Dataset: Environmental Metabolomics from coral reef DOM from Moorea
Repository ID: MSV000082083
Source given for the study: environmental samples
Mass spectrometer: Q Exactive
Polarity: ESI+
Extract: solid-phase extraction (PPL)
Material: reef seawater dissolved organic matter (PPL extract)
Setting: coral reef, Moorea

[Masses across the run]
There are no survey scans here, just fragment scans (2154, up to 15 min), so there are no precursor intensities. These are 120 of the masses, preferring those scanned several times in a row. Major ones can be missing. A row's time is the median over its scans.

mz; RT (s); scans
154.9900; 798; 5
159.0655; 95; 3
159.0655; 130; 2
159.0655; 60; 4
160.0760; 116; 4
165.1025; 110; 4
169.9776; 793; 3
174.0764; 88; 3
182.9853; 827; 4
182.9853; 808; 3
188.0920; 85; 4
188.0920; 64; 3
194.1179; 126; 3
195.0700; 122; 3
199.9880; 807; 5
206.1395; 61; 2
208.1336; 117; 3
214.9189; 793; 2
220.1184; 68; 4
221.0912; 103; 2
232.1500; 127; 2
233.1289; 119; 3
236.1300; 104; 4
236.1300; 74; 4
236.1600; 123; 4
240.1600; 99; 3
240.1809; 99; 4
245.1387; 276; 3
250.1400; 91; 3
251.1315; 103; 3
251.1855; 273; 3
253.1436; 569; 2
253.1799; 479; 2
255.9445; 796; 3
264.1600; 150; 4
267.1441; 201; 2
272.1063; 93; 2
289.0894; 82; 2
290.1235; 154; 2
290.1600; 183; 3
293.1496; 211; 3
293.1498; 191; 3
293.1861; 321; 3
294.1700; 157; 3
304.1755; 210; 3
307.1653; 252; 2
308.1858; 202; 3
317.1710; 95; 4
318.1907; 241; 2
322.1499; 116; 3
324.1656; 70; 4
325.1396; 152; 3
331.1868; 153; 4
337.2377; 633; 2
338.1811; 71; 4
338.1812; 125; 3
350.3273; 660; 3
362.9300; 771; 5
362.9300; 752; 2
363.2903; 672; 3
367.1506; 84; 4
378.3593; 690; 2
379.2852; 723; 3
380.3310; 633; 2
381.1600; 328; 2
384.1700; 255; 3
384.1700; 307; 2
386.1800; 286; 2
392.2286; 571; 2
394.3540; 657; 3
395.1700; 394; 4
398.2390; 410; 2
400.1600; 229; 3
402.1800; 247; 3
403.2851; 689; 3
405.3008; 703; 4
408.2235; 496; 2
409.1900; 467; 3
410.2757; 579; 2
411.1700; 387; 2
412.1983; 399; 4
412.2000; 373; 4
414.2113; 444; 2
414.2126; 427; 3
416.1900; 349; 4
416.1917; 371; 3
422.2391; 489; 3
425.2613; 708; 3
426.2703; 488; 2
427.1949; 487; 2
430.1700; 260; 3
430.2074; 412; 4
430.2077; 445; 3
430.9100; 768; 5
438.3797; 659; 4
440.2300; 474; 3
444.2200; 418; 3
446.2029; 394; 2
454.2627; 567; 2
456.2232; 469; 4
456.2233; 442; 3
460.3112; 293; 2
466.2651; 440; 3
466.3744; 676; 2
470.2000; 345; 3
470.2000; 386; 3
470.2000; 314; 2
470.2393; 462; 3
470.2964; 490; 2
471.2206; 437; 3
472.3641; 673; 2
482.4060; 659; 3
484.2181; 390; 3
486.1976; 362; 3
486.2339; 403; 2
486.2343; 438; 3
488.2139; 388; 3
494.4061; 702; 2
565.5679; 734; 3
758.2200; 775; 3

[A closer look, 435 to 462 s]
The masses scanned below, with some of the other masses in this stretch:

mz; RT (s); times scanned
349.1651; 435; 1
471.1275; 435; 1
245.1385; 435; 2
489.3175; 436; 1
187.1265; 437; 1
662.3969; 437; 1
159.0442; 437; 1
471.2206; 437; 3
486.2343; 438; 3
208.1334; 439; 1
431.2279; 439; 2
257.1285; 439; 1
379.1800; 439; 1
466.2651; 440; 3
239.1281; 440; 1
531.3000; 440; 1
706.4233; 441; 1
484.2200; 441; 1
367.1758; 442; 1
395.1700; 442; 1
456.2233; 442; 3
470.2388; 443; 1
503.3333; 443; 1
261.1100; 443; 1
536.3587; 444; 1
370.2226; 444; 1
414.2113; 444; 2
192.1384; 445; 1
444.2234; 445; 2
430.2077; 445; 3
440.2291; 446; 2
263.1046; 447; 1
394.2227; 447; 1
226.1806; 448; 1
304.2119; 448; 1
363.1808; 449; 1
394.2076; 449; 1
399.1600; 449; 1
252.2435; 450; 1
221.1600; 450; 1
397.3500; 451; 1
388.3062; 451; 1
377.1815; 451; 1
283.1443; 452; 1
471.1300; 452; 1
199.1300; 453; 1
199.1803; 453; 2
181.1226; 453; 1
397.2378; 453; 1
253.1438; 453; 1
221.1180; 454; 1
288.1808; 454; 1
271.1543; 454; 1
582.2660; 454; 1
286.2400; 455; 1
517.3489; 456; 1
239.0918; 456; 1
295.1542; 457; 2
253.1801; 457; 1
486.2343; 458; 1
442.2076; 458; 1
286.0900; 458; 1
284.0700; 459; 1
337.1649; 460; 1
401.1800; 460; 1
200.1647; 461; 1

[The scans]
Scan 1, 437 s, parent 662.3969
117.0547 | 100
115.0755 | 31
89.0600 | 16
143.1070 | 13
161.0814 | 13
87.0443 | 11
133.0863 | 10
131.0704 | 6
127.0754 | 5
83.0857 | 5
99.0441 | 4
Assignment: C29H60NO15+; most likely C29H56O15 as [M+NH4]+. No structure assigned. (p = 0.96).
Peaks:
  161.0814: C7H13O4+
  143.1070: C8H15O2+
  133.0863: C6H13O3+
  131.0704: C6H11O3+
  127.0754: C7H11O2+
  117.0547: C5H9O3+
  115.0755: C6H11O2+
  99.0441: C5H7O2+
  89.0600: C4H9O2+
  87.0443: C4H7O2+
  83.0857: C6H11+
Possible structures for C29H56O15 [M+NH4]+ (probability):
  C=COCCOCCOCCOCCOCCOCCOCCOCCOCCOCCOCCOCCOCC(=O)OC (0.37)
  C=COCCOCCOCCOCCOCCOCCOCCOCCOCCOCCOCCOCCOCCC(=O)O (0.12)
  other (0.51)

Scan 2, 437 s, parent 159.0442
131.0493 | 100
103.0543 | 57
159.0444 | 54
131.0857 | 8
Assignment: Ion formula C10H7O2+; adduct and structure open. (p = 1.00).
Peaks:
  159.0444: C10H7O2+ (precursor)
  131.0493: C9H7O+ (CO lost)
  103.0543: C8H7+ (C2O2 lost)

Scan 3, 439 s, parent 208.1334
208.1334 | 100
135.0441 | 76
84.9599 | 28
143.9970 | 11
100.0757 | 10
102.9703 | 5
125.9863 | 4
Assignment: Ion formula C12H18NO2+; adduct and structure open. (p = 1.00). Likely class: Benzene and substituted derivatives.
Peaks:
  208.1334: C12H18NO2+ (precursor)
  135.0441: C8H7O2+ (C4H11N lost)
  100.0757: C5H10NO+

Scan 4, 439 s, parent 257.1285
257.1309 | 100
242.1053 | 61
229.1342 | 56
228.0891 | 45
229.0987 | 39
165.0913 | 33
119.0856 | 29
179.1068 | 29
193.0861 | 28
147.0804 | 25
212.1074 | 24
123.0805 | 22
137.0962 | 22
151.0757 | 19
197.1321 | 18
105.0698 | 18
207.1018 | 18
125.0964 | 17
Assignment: Ion formula C15H17N2O2+; adduct and structure open. (p = 1.00).
Peaks:
  257.1309: C15H17N2O2+ (precursor)
  242.1053: C14H14N2O2+•
  229.1342: C14H17N2O+ (CO lost)
  228.0891: C13H12N2O2+•
  212.1074: C14H14NO+ (CH3NO lost)
  179.1068: C11H15O2+ (C4H2N2 lost)
  165.0913: C10H13O2+ (C5H4N2 lost)
  151.0757: C9H11O2+
  147.0804: C10H11O+
  137.0962: C9H13O+
  125.0964: C8H13O+
  123.0805: C8H11O+
  119.0856: C9H11+
  105.0698: C8H9+

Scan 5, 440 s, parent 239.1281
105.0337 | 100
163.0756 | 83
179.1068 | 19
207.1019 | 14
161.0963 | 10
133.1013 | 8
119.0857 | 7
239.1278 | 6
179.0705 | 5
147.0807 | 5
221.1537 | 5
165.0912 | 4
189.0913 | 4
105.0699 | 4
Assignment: C13H19O4+; most likely C13H18O4 as [M+H]+. No structure assigned. (p = 0.99). Likely class: Benzene and substituted derivatives.
Peaks:
  239.1278: C13H19O4+ (precursor)
  207.1019: C12H15O3+ (CH4O lost)
  189.0913: C12H13O2+
  179.1068: C11H15O2+ (C2H4O2 lost)
  179.0705: C10H11O3+ (C3H8O lost)
  165.0912: C10H13O2+ (C3H6O2 lost)
  163.0756: C10H11O2+ (C3H8O2 lost)
  161.0963: C11H13O+ (C2H6O3 lost)
  147.0807: C10H11O+ (C3H8O3 lost)
  133.1013: C10H13+
  119.0857: C9H11+
  105.0699: C8H9+
  105.0337: C7H5O+

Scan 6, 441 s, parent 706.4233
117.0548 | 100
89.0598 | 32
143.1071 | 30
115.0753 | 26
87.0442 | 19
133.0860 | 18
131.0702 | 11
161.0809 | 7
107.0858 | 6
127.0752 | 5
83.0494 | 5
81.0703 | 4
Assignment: C31H64NO16+; most likely C31H60O16 as [M+NH4]+. No structure assigned. (p = 0.94).
Peaks:
  161.0809: C7H13O4+
  143.1071: C8H15O2+
  133.0860: C6H13O3+
  131.0702: C6H11O3+
  127.0752: C7H11O2+
  117.0548: C5H9O3+
  115.0753: C6H11O2+
  107.0858: C8H11+
  89.0598: C4H9O2+
  87.0442: C4H7O2+
  83.0494: C5H7O+
  81.0703: C6H9+

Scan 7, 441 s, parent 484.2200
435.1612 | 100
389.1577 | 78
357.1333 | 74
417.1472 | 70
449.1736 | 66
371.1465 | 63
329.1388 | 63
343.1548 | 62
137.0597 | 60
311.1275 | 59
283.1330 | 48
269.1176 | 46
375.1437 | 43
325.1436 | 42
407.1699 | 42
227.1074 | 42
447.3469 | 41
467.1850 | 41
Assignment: Ion formula C23H34NO10+; adduct and structure open.

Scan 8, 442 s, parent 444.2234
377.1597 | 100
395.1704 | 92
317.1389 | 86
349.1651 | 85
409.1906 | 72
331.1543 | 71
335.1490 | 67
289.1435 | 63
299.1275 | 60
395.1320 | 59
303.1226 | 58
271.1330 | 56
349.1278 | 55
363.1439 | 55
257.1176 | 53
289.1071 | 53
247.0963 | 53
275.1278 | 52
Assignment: C21H34NO9+; most likely C21H30O9 as [M+NH4]+. No structure assigned. (p = 0.98).
Peaks:
  395.1704: C20H27O8+
  377.1597: C20H25O7+
  363.1439: C19H23O7+
  349.1651: C19H25O6+
  349.1278: C18H21O7+
  335.1490: C18H23O6+
  331.1543: C19H23O5+
  317.1389: C18H21O5+
  299.1275: C18H19O4+

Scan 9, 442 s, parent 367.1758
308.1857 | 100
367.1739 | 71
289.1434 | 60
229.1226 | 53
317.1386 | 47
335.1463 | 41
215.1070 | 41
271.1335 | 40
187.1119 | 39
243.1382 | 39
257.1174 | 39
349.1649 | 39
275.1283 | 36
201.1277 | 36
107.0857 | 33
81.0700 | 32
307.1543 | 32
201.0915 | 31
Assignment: C19H27O7+; most likely C19H26O7 as [M+H]+. No structure assigned. (p = 0.93).
Peaks:
  367.1739: C19H27O7+ (precursor)
  349.1649: C19H25O6+ (H2O lost)
  317.1386: C18H21O5+
  307.1543: C17H23O5+ (C2H4O2 lost)
  289.1434: C17H21O4+ (C2H6O3 lost)
  275.1283: C16H19O4+ (C3H8O3 lost)
  271.1335: C17H19O3+
  257.1174: C16H17O3+
  243.1382: C16H19O2+
  229.1226: C15H17O2+
  215.1070: C14H15O2+
  201.1277: C14H17O+
  201.0915: C13H13O2+
  187.1119: C13H15O+
  107.0857: C8H11+
  81.0700: C6H9+

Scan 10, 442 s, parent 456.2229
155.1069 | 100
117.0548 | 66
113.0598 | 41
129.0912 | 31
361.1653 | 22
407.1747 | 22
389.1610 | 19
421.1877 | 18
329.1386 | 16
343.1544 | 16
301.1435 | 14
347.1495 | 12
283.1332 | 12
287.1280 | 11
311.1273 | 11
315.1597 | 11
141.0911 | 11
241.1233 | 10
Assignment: C22H34NO9+; most likely C22H30O9 as [M+NH4]+. No structure assigned. (p = 0.93).
Peaks:
  389.1610: C21H25O7+
  361.1653: C20H25O6+
  347.1495: C19H23O6+
  343.1544: C20H23O5+
  329.1386: C19H21O5+
  315.1597: C19H23O4+
  311.1273: C19H19O4+
  241.1233: C16H17O2+
  155.1069: C9H15O2+
  141.0911: C8H13O2+
  129.0912: C7H13O2+
  117.0548: C5H9O3+
  113.0598: C6H9O2+

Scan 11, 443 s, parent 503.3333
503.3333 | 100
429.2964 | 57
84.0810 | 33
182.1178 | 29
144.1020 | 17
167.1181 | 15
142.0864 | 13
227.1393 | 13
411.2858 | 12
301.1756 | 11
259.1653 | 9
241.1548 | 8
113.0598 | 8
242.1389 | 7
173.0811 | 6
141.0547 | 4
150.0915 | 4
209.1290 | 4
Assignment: C25H47N2O8+; most likely C25H46N2O8 as [M+H]+. No structure assigned. (p = 0.96). Likely class: Carboxylic acids and derivatives.
Peaks:
  503.3333: C25H47N2O8+ (precursor)
  429.2964: C22H41N2O6+ (C3H6O2 lost)
  411.2858: C22H39N2O5+ (C3H8O3 lost)
  301.1756: C14H25N2O5+
  259.1653: C12H23N2O4+
  242.1389: C12H20NO4+
  241.1548: C12H21N2O3+
  227.1393: C11H19N2O3+
  209.1290: C11H17N2O2+
  182.1178: C10H16NO2+
  173.0811: C8H13O4+
  167.1181: C9H15N2O+
  150.0915: C9H12NO+
  144.1020: C7H14NO2+
  142.0864: C7H12NO2+
  141.0547: C7H9O3+
  113.0598: C6H9O2+
  84.0810: C5H10N+

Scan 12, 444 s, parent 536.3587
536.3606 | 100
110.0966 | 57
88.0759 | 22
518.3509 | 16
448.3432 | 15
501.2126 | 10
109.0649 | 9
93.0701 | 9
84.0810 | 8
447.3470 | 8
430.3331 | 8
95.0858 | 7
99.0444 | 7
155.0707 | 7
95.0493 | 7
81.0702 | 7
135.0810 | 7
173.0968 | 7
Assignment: Ion formula probably C30H50NO7+. (p = 0.84).
Peaks:
  536.3606: C30H50NO7+ (precursor)
  448.3432: C27H46NO4+ (C3H4O3 lost)
  447.3470: C28H47O4+ (C2H3NO3 lost)
  430.3331: C27H44NO3+
  173.0968: C12H13O+
  155.0707: C8H11O3+
  135.0810: C9H11O+
  110.0966: C7H12N+
  109.0649: C7H9O+
  99.0444: C5H7O2+
  95.0858: C7H11+
  95.0493: C6H7O+
  93.0701: C7H9+
  88.0759: C4H10NO+
  84.0810: C5H10N+
  81.0702: C6H9+

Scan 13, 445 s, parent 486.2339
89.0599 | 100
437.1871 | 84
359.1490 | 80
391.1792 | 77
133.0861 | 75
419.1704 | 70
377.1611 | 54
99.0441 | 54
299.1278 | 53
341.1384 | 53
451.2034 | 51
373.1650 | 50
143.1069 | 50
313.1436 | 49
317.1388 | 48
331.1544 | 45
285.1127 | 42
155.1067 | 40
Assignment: Ion formula C23H36NO10+; adduct and structure open. (p = 0.99).
Peaks:
  419.1704: C22H27O8+
  377.1611: C20H25O7+
  373.1650: C21H25O6+
  359.1490: C20H23O6+
  341.1384: C20H21O5+
  155.1067: C9H15O2+
  143.1069: C8H15O2+
  133.0861: C6H13O3+
  99.0441: C5H7O2+
  89.0599: C4H9O2+

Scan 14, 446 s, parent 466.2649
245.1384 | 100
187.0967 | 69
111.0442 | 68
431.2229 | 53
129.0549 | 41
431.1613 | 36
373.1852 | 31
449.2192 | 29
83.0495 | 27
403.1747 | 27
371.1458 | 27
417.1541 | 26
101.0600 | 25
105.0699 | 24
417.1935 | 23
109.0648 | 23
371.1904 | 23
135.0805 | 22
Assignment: C21H40NO10+; most likely C21H36O10 as [M+NH4]+. No structure assigned. (p = 0.96).
Peaks:
  373.1852: C18H29O8+
  245.1384: C12H21O5+
  187.0967: C9H15O4+
  135.0805: C9H11O+
  129.0549: C6H9O3+
  111.0442: C6H7O2+
  109.0648: C7H9O+
  105.0699: C8H9+
  101.0600: C5H9O2+
  83.0495: C5H7O+

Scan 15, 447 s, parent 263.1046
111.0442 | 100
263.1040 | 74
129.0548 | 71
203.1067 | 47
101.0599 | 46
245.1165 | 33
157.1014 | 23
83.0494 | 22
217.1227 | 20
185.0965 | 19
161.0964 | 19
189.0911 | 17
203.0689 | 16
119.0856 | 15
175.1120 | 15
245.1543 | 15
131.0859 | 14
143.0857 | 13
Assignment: Ion formula C16H16NaO2+; adduct and structure open. Another ion of the same compound would help confirm this. (p = 0.98).
Peaks:
  263.1040: C16H16NaO2+ (precursor)
  203.1067: C13H15O2+ (C3HNa lost)
  189.0911: C12H13O2+ (C4H3Na lost)
  185.0965: C13H13O+ (C3H3NaO lost)
  175.1120: C12H15O+ (C4HNaO lost)
  161.0964: C11H13O+
  157.1014: C12H13+
  143.0857: C11H11+
  131.0859: C10H11+
  119.0856: C9H11+
  111.0442: C6H7O2+
  101.0599: C5H9O2+
  83.0494: C5H7O+

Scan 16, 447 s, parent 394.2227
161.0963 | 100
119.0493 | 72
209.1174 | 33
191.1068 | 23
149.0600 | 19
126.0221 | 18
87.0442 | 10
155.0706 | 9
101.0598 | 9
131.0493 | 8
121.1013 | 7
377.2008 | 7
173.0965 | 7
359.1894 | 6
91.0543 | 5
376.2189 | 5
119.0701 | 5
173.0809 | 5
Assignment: C21H32NO6+; most likely C21H28O6 as [M+NH4]+. No structure assigned. (p = 0.93). Likely class: Benzene and substituted derivatives.
Peaks:
  209.1174: C12H17O3+
  191.1068: C12H15O2+
  173.0965: C12H13O+
  173.0809: C8H13O4+
  161.0963: C11H13O+
  155.0706: C8H11O3+
  149.0600: C9H9O2+
  131.0493: C9H7O+
  121.1013: C9H13+
  119.0701: C5H11O3+
  119.0493: C8H7O+
  101.0598: C5H9O2+
  91.0543: C7H7+
  87.0442: C4H7O2+
Possible structures for C21H28O6 [M+NH4]+ (probability):
  Bisphenol A bis(2,3-dihydroxypropyl) ether, CC(C)(c1ccc(OCC(O)CO)cc1)c1ccc(OCC(O)CO)cc1 (0.32)
  CC(C)(c1ccccc1OCC(O)CO)c1ccccc1OCC(O)CO (0.04)
  other (0.64)

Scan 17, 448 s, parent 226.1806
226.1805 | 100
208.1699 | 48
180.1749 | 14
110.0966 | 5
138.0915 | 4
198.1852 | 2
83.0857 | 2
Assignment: Ion formula C13H24NO2+; adduct and structure open. (p = 1.00).
Peaks:
  226.1805: C13H24NO2+ (precursor)
  208.1699: C13H22NO+ (H2O lost)
  198.1852: C12H24NO+ (CO lost)
  180.1749: C12H22N+ (CH2O2 lost)
  138.0915: C8H12NO+ (C5H12O lost)
  110.0966: C7H12N+
  83.0857: C6H11+

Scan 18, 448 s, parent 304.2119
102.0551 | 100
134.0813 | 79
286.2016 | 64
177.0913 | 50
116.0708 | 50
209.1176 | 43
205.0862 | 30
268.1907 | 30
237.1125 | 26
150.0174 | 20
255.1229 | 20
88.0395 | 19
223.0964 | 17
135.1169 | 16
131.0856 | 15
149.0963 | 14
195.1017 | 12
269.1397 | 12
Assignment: Ion formula C15H30NO5+; adduct and structure open. (p = 0.91).
Peaks:
  286.2016: C15H28NO4+ (H2O lost)
  268.1907: C15H26NO3+ (2 H2O lost)
  209.1176: C12H17O3+
  149.0963: C10H13O+
  135.1169: C10H15+
  134.0813: C5H12NO3+
  131.0856: C10H11+
  116.0708: C5H10NO2+
  102.0551: C4H8NO2+
  88.0395: C3H6NO2+

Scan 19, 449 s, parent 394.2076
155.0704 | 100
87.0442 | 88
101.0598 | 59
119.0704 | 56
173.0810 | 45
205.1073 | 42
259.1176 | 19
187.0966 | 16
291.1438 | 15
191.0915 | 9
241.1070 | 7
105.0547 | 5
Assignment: C17H32NO9+; most likely C17H28O9 as [M+NH4]+. No structure assigned. (p = 0.99). Likely class: Carboxylic acids and derivatives.
Peaks:
  291.1438: C13H23O7+
  259.1176: C12H19O6+
  205.1073: C9H17O5+
  191.0915: C8H15O5+
  187.0966: C9H15O4+
  173.0810: C8H13O4+
  155.0704: C8H11O3+
  119.0704: C5H11O3+
  105.0547: C4H9O3+
  101.0598: C5H9O2+
  87.0442: C4H7O2+

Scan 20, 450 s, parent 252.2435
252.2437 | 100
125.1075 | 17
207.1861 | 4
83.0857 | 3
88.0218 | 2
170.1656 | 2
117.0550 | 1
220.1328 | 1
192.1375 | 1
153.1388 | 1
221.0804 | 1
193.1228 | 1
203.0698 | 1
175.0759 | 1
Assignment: C15H30N3+; most likely C15H29N3 as [M+H]+. No structure assigned. (p = 0.92). Likely class: Organonitrogen compounds.
Peaks:
  252.2437: C15H30N3+ (precursor)
  207.1861: C13H23N2+ (C2H7N lost)
  170.1656: C9H20N3+ (C6H10 lost)
  153.1388: C9H17N2+ (C6H13N lost)
  125.1075: C7H13N2+
  83.0857: C6H11+
Possible structures for C15H29N3 [M+H]+ (probability):
  2,3-dicyclohexyl-1,1-dimethylguanidine, CN(C)C(=NC1CCCCC1)NC1CCCCC1 (0.51)
  other (0.49)

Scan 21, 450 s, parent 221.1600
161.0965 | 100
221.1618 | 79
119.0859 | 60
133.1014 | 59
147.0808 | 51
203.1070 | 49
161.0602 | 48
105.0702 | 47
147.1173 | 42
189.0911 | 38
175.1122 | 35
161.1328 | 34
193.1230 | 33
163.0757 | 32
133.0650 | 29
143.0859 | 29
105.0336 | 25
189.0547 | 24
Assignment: Formula: undetermined. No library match.

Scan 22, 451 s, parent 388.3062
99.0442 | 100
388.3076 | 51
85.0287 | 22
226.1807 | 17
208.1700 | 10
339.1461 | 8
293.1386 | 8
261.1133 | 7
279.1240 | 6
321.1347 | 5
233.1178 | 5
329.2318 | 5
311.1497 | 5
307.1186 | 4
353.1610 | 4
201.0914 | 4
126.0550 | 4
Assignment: Ion formula C21H42NO5+; adduct and structure open. (p = 0.97).
Peaks:
  388.3076: C21H42NO5+ (precursor)
  329.2318: C18H33O5+ (C3H9N lost)
  226.1807: C13H24NO2+
  208.1700: C13H22NO+
  126.0550: C6H8NO2+
  99.0442: C5H7O2+
  85.0287: C4H5O2+

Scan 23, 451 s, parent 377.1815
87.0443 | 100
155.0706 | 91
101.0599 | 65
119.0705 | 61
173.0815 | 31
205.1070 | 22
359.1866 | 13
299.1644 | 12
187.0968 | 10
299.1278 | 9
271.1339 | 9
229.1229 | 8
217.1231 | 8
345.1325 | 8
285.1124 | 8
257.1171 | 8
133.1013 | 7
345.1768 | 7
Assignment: Comes out with scan 19, and together they fit one molecule, C17H28O9, as [M+NH4]+ there and [M+H]+ here. So this ion is probably C17H29O9+.
Peaks:
  257.1171: C16H17O3+
  229.1229: C15H17O2+
  217.1231: C14H17O2+
  205.1070: C9H17O5+
  187.0968: C9H15O4+
  173.0815: C8H13O4+
  155.0706: C8H11O3+
  133.1013: C10H13+
  119.0705: C5H11O3+
  101.0599: C5H9O2+
  87.0443: C4H7O2+

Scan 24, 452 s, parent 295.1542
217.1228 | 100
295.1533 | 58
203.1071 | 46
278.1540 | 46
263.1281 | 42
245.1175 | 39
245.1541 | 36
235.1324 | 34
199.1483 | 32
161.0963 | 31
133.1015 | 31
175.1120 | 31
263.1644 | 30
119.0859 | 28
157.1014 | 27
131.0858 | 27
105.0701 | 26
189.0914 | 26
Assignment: Ion formula C16H23O5+; adduct and structure open. (p = 1.00).
Peaks:
  295.1533: C16H23O5+ (precursor)
  263.1281: C15H19O4+ (CH4O lost)
  245.1175: C15H17O3+
  235.1324: C14H19O3+ (C2H4O2 lost)
  217.1228: C14H17O2+ (C2H6O3 lost)
  203.1071: C13H15O2+ (C3H8O3 lost)
  199.1483: C15H19+ (CH4O5 lost)
  189.0914: C12H13O2+
  175.1120: C12H15O+
  161.0963: C11H13O+
  157.1014: C12H13+
  133.1015: C10H13+
  131.0858: C10H11+
  119.0859: C9H11+
  105.0701: C8H9+

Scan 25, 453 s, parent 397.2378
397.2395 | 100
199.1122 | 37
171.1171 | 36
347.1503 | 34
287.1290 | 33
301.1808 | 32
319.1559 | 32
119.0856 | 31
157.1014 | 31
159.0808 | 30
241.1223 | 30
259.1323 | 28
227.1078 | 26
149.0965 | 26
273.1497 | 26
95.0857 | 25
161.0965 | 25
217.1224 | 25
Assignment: C25H33O4+; most likely C25H32O4 as [M+H]+. No structure assigned. (p = 0.77).
Peaks:
  397.2395: C25H33O4+ (precursor)
  301.1808: C19H25O3+ (C6H8O lost)
  287.1290: C17H19O4+
  273.1497: C17H21O3+
  259.1323: C16H19O3+
  241.1223: C16H17O2+
  227.1078: C15H15O2+
  217.1224: C14H17O2+
  199.1122: C14H15O+
  171.1171: C13H15+
  161.0965: C11H13O+
  159.0808: C11H11O+
  157.1014: C12H13+
  149.0965: C10H13O+
  119.0856: C9H11+
  95.0857: C7H11+

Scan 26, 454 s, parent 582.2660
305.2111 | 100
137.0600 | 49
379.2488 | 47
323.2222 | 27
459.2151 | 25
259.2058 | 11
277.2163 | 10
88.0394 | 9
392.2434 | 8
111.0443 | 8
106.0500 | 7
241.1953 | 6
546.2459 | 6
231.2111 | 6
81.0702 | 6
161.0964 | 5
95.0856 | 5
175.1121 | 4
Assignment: Candidate ion formulas, none certain: C27H40N3O11+, score 0.62. If right, neutral C27H39N3O11, [M+H]+. Under C27H40N3O11+: assigned product ions: 546.2459 C27H36N3O9+, 392.2434 C22H34NO5+, 379.2488 C22H35O5+, 323.2222 C19H31O4+, 305.2111 C19H29O3+, 277.2163 C18H29O2+, 259.2058 C18H27O+, 241.1953 C18H25+, 231.2111 C17H27+, 175.1121 C12H15O+, 161.0964 C11H13O+, 137.0600 C8H9O2+, 111.0443 C6H7O2+, 106.0500 C3H8NO3+, 95.0856 C7H11+, 88.0394 C3H6NO2+, 81.0702 C6H9+. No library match.

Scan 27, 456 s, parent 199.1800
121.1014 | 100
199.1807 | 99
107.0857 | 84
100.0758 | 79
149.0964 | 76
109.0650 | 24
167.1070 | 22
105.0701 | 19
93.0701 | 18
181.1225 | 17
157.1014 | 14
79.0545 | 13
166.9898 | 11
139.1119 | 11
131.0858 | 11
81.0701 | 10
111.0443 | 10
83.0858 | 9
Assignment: C11H23N2O+; most likely C11H22N2O as [M+H]+. No structure assigned. (p = 0.87).
Peaks:
  199.1807: C11H23N2O+ (precursor)
  139.1119: C9H15O+ (C2H8N2 lost)
  121.1014: C9H13+
  109.0650: C7H9O+
  107.0857: C8H11+
  105.0701: C8H9+
  100.0758: C5H10NO+ (C6H13N lost)
  93.0701: C7H9+
  83.0858: C6H11+
  81.0701: C6H9+
  79.0545: C6H7+

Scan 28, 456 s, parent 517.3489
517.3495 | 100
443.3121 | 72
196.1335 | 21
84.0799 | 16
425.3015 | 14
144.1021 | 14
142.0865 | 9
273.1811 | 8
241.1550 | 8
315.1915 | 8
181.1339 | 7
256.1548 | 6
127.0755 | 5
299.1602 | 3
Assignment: C26H49N2O8+; most likely C26H48N2O8 as [M+H]+. No structure assigned. (p = 0.82).
Peaks:
  517.3495: C26H49N2O8+ (precursor)
  443.3121: C23H43N2O6+ (C3H6O2 lost)
  425.3015: C23H41N2O5+ (C3H8O3 lost)
  315.1915: C15H27N2O5+
  299.1602: C14H23N2O5+
  273.1811: C13H25N2O4+
  256.1548: C13H22NO4+
  241.1550: C12H21N2O3+
  196.1335: C11H18NO2+
  181.1339: C10H17N2O+
  144.1021: C7H14NO2+
  142.0865: C7H12NO2+
  127.0755: C7H11O2+

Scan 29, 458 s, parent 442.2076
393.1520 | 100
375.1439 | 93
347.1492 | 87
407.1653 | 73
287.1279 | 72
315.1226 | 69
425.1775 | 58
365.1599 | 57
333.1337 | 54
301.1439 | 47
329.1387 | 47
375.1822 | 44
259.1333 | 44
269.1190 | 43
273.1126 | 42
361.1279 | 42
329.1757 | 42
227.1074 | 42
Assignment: C21H32NO9+; most likely C21H28O9 as [M+NH4]+. No structure assigned. (p = 0.96).
Peaks:
  375.1439: C20H23O7+
  365.1599: C19H25O7+ (C2H7NO2 lost)
  361.1279: C19H21O7+
  347.1492: C19H23O6+
  333.1337: C18H21O6+
  329.1757: C20H25O4+
  329.1387: C19H21O5+
  315.1226: C18H19O5+
  301.1439: C18H21O4+
  259.1333: C16H19O3+
  227.1074: C15H15O2+

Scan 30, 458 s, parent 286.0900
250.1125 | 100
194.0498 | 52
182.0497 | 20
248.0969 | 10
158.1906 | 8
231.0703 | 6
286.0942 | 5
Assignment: C11H17ClN5S+; most likely C11H16ClN5S as [M+H]+. No structure assigned. (p = 0.73).
Peaks:
  250.1125: C11H16N5S+ (HCl lost)
  194.0498: C7H8N5S+ (C4H9Cl lost)
  182.0497: C6H8N5S+

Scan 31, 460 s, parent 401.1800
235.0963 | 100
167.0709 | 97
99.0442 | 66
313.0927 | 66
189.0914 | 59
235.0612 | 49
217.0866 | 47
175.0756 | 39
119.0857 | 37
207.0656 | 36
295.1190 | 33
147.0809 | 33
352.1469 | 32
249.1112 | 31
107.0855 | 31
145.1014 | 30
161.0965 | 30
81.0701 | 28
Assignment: C19H29O9+; most likely C19H28O9 as [M+H]+. No structure assigned. This scan alone may not settle the call. (p = 0.83).
Peaks:
  313.0927: C14H17O8+ (C5H12O lost)
  295.1190: C15H19O6+
  235.0963: C13H15O4+
  217.0866: C13H13O3+
  207.0656: C11H11O4+
  189.0914: C12H13O2+
  175.0756: C11H11O2+
  167.0709: C9H11O3+
  161.0965: C11H13O+
  147.0809: C10H11O+
  145.1014: C11H13+
  119.0857: C9H11+
  107.0855: C8H11+
  99.0442: C5H7O2+
  81.0701: C6H9+

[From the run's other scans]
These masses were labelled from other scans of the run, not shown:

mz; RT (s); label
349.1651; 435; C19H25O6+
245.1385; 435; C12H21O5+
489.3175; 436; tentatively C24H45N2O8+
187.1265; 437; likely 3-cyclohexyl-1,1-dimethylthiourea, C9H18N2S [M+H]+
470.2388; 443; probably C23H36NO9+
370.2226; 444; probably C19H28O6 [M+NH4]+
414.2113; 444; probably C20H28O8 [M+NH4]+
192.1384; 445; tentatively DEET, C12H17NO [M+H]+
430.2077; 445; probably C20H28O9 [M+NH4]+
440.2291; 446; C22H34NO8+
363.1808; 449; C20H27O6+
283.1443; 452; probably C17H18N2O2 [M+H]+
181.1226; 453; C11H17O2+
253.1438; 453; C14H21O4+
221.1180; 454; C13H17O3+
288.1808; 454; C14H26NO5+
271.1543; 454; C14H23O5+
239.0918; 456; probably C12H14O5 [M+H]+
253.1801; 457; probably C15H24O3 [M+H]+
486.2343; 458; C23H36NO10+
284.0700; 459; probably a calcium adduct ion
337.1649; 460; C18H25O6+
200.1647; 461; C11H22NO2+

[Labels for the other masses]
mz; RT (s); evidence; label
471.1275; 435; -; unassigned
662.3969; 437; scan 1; probably C29H56O15 [M+NH4]+
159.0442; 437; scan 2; C10H7O2+
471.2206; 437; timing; probably [M+Na]+ of the molecule that gives 466.2651 (C21H36O10)
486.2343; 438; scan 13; C23H36NO10+
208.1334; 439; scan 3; C12H18NO2+
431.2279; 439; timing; probably [M+H-H2O]+ of the molecule that gives 466.2651 (C21H36O10)
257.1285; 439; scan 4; C15H17N2O2+
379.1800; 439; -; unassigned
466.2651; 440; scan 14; probably C21H36O10 [M+NH4]+
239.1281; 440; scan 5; probably C13H18O4 [M+H]+
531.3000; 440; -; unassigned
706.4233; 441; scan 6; probably C31H60O16 [M+NH4]+
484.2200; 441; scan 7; probably C23H34NO10+
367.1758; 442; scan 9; probably C19H26O7 [M+H]+
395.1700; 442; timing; probably [M+H-H2O]+ of the molecule that gives 430.2077 (C20H28O9)
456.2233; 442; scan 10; probably C22H30O9 [M+NH4]+
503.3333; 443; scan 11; probably C25H46N2O8 [M+H]+
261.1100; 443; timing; probably [M+Na]+ of the molecule that gives 239.1281 (C13H18O4)
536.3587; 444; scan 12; tentatively C30H50NO7+
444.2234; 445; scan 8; probably C21H30O9 [M+NH4]+
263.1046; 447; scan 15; probably C16H16NaO2+
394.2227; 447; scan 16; probably C21H28O6 [M+NH4]+
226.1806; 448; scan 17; C13H24NO2+
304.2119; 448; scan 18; C15H30NO5+
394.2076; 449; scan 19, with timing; probably [M+NH4]+ of the molecule that gives 377.1815 (C17H28O9)
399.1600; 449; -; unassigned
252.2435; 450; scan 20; probably C15H29N3 [M+H]+
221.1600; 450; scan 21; unassigned
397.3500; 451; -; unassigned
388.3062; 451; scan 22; C21H42NO5+
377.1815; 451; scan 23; probably C17H28O9 [M+H]+
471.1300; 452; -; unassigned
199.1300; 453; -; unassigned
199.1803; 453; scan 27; probably C11H22N2O [M+H]+
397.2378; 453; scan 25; probably C25H32O4 [M+H]+
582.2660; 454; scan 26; unassigned
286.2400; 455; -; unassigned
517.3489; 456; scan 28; probably C26H48N2O8 [M+H]+
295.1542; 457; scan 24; C16H23O5+
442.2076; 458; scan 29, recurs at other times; probably C21H28O9 [M+NH4]+ (perhaps background, or a peak's tail)
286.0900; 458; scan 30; probably C11H16ClN5S [M+H]+
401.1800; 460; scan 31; probably C19H28O9 [M+H]+

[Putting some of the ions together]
- At 440 s, 3 masses probably come from one molecule, C21H36O10: 466.2651 [M+NH4]+, 471.2206 [M+Na]+ and 431.2279 [M+H-H2O]+.
- At 440 s, 2 masses probably come from one molecule, C13H18O4: 239.1281 [M+H]+ and 261.1100 [M+Na]+.
- At 445 s, 2 masses probably come from one molecule, C20H28O9: 430.2077 [M+NH4]+ and 395.1700 [M+H-H2O]+.
- At 451 s, 2 masses probably come from one molecule, C17H28O9: 377.1815 [M+H]+ and 394.2076 [M+NH4]+.